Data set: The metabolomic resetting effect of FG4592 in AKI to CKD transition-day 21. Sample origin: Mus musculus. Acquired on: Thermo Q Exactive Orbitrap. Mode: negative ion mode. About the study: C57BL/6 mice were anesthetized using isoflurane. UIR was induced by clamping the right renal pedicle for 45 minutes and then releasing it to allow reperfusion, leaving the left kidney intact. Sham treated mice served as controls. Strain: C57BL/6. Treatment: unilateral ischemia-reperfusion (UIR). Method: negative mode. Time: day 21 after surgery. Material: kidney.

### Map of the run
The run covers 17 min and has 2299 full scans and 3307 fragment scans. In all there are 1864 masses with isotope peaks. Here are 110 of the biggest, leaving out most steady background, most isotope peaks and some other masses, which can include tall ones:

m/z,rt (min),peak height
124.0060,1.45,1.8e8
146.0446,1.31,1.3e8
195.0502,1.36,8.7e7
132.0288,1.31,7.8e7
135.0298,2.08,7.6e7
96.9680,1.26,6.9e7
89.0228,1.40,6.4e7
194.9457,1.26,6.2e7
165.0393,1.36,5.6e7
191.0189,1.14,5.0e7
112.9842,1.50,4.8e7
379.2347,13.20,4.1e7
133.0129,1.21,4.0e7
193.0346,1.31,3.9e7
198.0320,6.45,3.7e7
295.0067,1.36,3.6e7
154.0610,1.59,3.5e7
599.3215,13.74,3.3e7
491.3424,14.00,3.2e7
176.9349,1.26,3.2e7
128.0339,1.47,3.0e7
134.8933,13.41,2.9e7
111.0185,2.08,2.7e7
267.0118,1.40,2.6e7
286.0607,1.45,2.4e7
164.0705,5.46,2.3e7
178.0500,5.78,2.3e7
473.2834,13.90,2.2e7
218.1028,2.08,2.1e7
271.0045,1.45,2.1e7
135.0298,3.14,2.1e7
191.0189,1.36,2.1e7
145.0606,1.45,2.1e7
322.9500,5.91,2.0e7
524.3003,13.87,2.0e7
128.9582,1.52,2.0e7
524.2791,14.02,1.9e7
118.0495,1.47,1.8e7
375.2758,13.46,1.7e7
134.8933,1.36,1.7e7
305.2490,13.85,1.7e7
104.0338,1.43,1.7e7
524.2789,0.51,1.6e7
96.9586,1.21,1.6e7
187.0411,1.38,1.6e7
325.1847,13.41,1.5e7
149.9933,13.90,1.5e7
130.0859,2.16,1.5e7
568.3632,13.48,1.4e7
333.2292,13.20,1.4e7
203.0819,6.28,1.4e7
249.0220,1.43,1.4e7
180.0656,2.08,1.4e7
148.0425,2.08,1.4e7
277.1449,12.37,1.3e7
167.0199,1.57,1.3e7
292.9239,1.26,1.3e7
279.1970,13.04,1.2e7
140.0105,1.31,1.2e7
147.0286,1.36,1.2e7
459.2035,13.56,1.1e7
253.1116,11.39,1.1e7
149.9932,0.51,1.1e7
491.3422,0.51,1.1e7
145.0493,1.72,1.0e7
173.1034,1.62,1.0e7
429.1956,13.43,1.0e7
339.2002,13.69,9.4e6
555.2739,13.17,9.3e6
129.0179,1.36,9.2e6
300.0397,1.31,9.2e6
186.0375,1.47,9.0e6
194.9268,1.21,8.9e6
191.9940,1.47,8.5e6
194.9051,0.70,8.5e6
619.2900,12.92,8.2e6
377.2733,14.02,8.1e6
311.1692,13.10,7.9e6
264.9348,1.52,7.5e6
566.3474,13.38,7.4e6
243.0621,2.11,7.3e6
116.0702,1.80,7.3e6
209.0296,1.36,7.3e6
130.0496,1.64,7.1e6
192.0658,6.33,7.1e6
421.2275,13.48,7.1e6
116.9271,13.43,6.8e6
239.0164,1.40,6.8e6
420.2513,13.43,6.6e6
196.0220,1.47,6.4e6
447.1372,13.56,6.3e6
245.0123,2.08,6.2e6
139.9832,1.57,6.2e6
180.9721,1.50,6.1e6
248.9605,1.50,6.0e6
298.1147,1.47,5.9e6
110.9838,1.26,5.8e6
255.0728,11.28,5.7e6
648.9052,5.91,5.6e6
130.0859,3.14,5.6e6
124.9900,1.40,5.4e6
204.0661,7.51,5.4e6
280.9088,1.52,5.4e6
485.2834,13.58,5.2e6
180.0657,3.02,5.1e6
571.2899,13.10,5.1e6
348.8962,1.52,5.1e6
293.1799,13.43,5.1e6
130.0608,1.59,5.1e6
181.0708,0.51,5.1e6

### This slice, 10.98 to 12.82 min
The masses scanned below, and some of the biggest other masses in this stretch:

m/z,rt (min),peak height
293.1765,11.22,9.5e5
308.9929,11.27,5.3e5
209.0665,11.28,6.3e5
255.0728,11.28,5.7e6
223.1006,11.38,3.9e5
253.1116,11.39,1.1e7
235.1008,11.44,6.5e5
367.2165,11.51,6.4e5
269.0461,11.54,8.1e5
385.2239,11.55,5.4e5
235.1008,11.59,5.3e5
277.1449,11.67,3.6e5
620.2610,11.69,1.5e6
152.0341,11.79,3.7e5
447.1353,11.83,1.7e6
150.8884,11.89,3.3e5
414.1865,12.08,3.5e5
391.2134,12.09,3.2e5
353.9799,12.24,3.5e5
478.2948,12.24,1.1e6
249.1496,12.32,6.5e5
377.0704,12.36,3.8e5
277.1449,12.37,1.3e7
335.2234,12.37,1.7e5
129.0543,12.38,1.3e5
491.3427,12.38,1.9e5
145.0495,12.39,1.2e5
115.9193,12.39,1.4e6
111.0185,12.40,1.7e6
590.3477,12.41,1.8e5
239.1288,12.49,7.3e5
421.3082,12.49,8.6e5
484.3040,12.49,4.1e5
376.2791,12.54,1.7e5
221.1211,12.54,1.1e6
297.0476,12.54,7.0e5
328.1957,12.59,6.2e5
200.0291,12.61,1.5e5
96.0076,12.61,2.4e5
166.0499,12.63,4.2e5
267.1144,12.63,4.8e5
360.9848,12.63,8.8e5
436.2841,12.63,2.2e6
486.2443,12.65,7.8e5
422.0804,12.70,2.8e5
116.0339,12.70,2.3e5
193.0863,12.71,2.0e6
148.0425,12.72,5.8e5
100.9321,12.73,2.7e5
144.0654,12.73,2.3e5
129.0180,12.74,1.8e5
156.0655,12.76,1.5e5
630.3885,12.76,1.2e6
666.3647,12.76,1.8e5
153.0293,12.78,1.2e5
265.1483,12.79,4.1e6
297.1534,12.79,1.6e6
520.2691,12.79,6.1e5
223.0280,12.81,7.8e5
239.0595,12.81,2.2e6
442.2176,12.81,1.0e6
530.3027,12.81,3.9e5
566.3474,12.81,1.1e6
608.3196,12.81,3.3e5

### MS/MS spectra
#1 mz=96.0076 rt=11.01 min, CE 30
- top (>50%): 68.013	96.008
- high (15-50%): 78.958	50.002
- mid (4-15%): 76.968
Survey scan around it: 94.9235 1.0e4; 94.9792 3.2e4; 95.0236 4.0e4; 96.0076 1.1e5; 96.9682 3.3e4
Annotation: Precursor loses CO to 68.013, CH2O2 to 50.002. Fragments with one fitting formula: 68.013 C3H2NO-.

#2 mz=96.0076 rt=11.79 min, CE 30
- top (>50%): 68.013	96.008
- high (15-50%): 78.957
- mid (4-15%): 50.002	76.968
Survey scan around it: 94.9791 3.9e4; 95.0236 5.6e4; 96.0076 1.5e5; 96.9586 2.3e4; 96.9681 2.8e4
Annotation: Precursor loses CO to 68.013, CH2O2 to 50.002. Fragments with one fitting formula: 68.013 C3H2NO-.

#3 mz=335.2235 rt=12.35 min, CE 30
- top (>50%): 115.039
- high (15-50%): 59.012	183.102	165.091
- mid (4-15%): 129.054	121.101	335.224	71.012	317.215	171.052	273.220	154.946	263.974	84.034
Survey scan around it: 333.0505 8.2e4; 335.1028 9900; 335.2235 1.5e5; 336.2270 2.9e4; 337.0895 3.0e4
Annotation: Ranked ion formulas (unconfirmed): C20H31O4-, score 0.78; C17H35O4S-, score 0.13. The first would be C20H32O4 as [M-H]-. Under C20H31O4-: fragments: 273.220 C19H29O-, 183.102 C10H15O3-, 165.091 C10H13O2-, 129.054 C6H9O3-, 121.101 C9H13-, 115.039 C5H7O3-, 71.012 C3H3O2-, 59.012 C2H3O2-.

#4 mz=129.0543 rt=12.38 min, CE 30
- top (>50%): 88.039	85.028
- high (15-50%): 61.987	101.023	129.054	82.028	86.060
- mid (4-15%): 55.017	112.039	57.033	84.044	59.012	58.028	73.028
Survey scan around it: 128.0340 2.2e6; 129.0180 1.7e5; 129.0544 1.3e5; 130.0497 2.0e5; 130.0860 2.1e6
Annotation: Ion formula probably C6H9O3-. May be an in-source fragment. The spectrum may be mixed.

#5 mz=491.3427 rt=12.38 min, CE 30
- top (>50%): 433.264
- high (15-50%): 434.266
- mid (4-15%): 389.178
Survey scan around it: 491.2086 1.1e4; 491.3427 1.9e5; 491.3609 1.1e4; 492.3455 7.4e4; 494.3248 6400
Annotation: Ranked ion formulas (unconfirmed): C35H43N2-, score 0.14.

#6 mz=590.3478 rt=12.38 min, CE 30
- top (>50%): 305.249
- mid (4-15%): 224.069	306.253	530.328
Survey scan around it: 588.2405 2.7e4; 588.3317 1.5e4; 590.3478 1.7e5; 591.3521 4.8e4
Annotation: Composition C29H53NO9P-; not identified further.

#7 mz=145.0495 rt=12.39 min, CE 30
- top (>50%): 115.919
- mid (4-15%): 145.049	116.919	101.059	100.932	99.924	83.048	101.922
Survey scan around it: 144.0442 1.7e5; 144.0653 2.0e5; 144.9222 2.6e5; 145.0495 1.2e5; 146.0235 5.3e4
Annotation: Ion formula probably C6H9O4-. Some main peaks are unassigned, so the spectrum may be mixed. The spectrum may be mixed.

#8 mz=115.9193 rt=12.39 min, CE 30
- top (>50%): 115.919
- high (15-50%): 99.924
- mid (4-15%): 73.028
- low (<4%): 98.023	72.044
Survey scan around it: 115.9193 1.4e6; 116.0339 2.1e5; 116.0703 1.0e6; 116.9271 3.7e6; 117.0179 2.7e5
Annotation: Likely inorganic or metal-containing ion. Confidence 0.80.

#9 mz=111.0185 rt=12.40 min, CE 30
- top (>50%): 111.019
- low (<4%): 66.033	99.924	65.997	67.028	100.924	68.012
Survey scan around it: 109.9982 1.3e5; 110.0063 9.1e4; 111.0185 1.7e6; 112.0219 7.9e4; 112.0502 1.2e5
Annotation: C4H3N2O2-; most likely C4H4N2O2 as [M-H]-. No structure assigned.

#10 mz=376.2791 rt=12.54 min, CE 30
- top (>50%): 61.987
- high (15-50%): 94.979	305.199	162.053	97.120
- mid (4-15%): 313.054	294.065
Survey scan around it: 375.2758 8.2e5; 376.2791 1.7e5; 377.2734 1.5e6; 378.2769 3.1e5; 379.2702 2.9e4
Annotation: Ranked ion formulas (unconfirmed): C18H38N3O5-, score 0.12.

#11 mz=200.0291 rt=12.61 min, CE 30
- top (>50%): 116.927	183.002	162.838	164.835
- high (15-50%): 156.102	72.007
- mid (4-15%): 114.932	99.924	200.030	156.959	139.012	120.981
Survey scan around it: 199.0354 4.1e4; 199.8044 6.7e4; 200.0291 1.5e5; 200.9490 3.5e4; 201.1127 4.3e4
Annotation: Likely inorganic or metal-containing ion. Confidence 0.65.

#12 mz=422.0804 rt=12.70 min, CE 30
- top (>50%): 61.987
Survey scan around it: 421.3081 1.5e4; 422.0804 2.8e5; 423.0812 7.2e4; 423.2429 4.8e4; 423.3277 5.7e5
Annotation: Likely inorganic or metal-containing ion. This scan alone may not settle the call. Confidence 0.78.

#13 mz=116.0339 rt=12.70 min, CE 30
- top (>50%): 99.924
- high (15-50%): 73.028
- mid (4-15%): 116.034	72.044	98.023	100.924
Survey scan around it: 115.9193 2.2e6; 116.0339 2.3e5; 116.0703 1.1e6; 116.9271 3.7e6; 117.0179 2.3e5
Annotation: Composition C4H6NO3-; not identified further. This scan alone may not settle the call. The spectrum may be mixed.

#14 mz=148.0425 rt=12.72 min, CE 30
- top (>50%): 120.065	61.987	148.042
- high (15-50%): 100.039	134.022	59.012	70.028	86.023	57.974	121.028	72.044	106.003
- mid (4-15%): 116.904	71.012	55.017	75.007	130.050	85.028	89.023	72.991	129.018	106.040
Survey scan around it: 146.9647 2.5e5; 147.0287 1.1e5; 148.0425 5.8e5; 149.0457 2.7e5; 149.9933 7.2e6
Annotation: Precursor loses CH4S to 100.039. Fragments with one fitting formula: 86.023 C3H4NO2-, 72.044 C3H6NO-, 71.012 C3H3O2-, 70.028 C3H4NO-, 59.012 C2H3O2-, 55.017 C3H3O-.

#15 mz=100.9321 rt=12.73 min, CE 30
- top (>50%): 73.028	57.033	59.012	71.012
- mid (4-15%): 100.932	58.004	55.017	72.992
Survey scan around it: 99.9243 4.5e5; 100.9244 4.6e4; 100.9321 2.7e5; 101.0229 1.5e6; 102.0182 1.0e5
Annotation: No confident match or formula. The spectrum may be mixed.

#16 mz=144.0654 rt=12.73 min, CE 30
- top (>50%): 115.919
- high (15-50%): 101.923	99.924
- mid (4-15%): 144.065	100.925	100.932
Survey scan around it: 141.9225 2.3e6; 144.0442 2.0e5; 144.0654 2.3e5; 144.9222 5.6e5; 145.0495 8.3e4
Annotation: C6H10NO3-; most likely C6H11NO3 as [M-H]-. No structure assigned. Some main peaks are unassigned, so the spectrum may be mixed. The spectrum may be mixed.

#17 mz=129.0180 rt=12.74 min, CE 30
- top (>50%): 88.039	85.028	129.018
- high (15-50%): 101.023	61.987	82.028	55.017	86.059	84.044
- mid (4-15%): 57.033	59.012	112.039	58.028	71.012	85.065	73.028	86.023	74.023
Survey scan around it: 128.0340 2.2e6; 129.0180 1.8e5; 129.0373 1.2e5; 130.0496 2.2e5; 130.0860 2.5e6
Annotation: Precursor loses CO to 101.023, CO2 to 85.028. Fragments with one fitting formula: 71.012 C3H3O2-, 59.012 C2H3O2-, 57.033 C3H5O-, 55.017 C3H3O-. The spectrum may be mixed.

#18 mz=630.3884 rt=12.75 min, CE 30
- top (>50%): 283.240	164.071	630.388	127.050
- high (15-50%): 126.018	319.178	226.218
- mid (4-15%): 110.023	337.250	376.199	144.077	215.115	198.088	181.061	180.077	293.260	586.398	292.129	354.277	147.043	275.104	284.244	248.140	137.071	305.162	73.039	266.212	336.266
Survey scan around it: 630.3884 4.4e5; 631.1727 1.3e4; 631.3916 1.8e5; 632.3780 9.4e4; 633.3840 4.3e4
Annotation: Precursor loses CO2 to 586.398. Fragments with one fitting formula: 126.018 C5H4NO3-, 110.023 C5H4NO2-, 73.039 C2H5N2O-.

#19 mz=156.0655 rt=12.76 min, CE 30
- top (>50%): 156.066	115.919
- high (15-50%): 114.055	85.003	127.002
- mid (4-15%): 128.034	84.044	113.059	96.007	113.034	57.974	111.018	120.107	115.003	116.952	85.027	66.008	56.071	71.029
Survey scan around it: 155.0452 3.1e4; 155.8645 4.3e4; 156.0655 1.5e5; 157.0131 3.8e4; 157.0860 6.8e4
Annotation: Ion formula probably C7H10NO3-.

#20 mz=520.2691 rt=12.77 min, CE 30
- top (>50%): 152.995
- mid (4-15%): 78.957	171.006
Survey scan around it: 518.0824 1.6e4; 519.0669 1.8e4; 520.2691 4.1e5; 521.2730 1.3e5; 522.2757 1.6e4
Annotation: A weak lead: LPS 18:2, C24H44NO9P, [M-H]-. Confidence 0.52.
Annotated peaks:
m/z 171.006 C3H8O6P-
m/z 152.995 C3H6O5P-
m/z 78.957 O3P-

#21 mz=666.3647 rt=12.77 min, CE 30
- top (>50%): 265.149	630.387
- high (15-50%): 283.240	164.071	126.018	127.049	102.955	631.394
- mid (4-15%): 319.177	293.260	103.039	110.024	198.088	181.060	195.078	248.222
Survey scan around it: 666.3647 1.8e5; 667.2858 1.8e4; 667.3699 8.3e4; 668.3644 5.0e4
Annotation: Precursor loses HCl to 630.387. Fragments with one fitting formula: 110.024 C5H4NO2-, 103.039 C4H7O3-.

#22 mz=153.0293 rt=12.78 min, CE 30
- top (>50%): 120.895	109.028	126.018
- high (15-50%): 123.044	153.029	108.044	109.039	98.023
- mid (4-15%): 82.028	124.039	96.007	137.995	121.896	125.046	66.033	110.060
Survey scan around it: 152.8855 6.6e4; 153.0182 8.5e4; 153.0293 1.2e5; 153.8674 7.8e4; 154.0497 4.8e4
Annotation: Precursor loses HCN to 126.018. Fragments with one fitting formula: 126.018 C5H4NO3-. The spectrum may be mixed.

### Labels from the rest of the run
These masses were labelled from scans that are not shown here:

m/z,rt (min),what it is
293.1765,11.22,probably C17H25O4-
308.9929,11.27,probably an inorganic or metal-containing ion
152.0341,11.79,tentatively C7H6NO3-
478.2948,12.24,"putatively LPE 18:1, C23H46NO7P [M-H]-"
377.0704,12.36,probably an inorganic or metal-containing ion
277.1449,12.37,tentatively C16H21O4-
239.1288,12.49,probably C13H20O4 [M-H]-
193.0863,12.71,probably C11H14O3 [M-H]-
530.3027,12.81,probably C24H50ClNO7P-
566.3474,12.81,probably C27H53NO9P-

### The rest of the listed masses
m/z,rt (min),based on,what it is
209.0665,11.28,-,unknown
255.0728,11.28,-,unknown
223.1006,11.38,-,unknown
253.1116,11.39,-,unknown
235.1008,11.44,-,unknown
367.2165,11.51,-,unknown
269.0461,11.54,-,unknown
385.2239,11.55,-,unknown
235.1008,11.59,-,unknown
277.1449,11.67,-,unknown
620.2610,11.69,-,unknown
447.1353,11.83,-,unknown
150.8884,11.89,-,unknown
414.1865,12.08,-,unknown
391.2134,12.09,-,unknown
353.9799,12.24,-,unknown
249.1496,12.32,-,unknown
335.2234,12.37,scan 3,unknown
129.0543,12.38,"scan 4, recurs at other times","tentatively C6H9O3- (the spectrum may be mixed) (perhaps background, or a peak's tail)"
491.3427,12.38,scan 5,unknown
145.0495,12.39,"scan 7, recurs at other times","tentatively C6H9O4- (the spectrum may be mixed) (perhaps background, or a peak's tail)"
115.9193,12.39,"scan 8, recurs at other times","probably an inorganic or metal-containing ion (perhaps background, or a peak's tail)"
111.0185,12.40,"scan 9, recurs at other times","probably C4H4N2O2 [M-H]- (perhaps background, or a peak's tail)"
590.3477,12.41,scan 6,probably C29H53NO9P-
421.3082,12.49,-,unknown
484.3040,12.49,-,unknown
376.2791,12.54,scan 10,unknown
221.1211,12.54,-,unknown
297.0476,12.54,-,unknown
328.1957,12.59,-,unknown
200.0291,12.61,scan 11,probably an inorganic or metal-containing ion
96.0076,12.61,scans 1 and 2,unknown
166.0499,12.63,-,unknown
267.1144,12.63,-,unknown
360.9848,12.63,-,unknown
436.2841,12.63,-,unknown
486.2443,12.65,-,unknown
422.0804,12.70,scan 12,probably an inorganic or metal-containing ion
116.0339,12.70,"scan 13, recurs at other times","probably C4H6NO3- (the spectrum may be mixed) (perhaps background, or a peak's tail)"
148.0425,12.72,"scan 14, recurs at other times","unknown (perhaps background, or a peak's tail)"
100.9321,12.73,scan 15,unknown
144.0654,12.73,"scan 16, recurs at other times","probably C6H11NO3 [M-H]- (the spectrum may be mixed) (perhaps background, or a peak's tail)"
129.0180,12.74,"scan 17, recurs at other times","unknown (perhaps background, or a peak's tail)"
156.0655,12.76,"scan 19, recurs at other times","tentatively C7H10NO3- (perhaps background, or a peak's tail)"
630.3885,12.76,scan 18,unknown
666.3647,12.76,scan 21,unknown
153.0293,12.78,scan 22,unknown
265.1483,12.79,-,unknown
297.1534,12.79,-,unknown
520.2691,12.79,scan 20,"tentatively LPS 18:2, C24H44NO9P [M-H]-"
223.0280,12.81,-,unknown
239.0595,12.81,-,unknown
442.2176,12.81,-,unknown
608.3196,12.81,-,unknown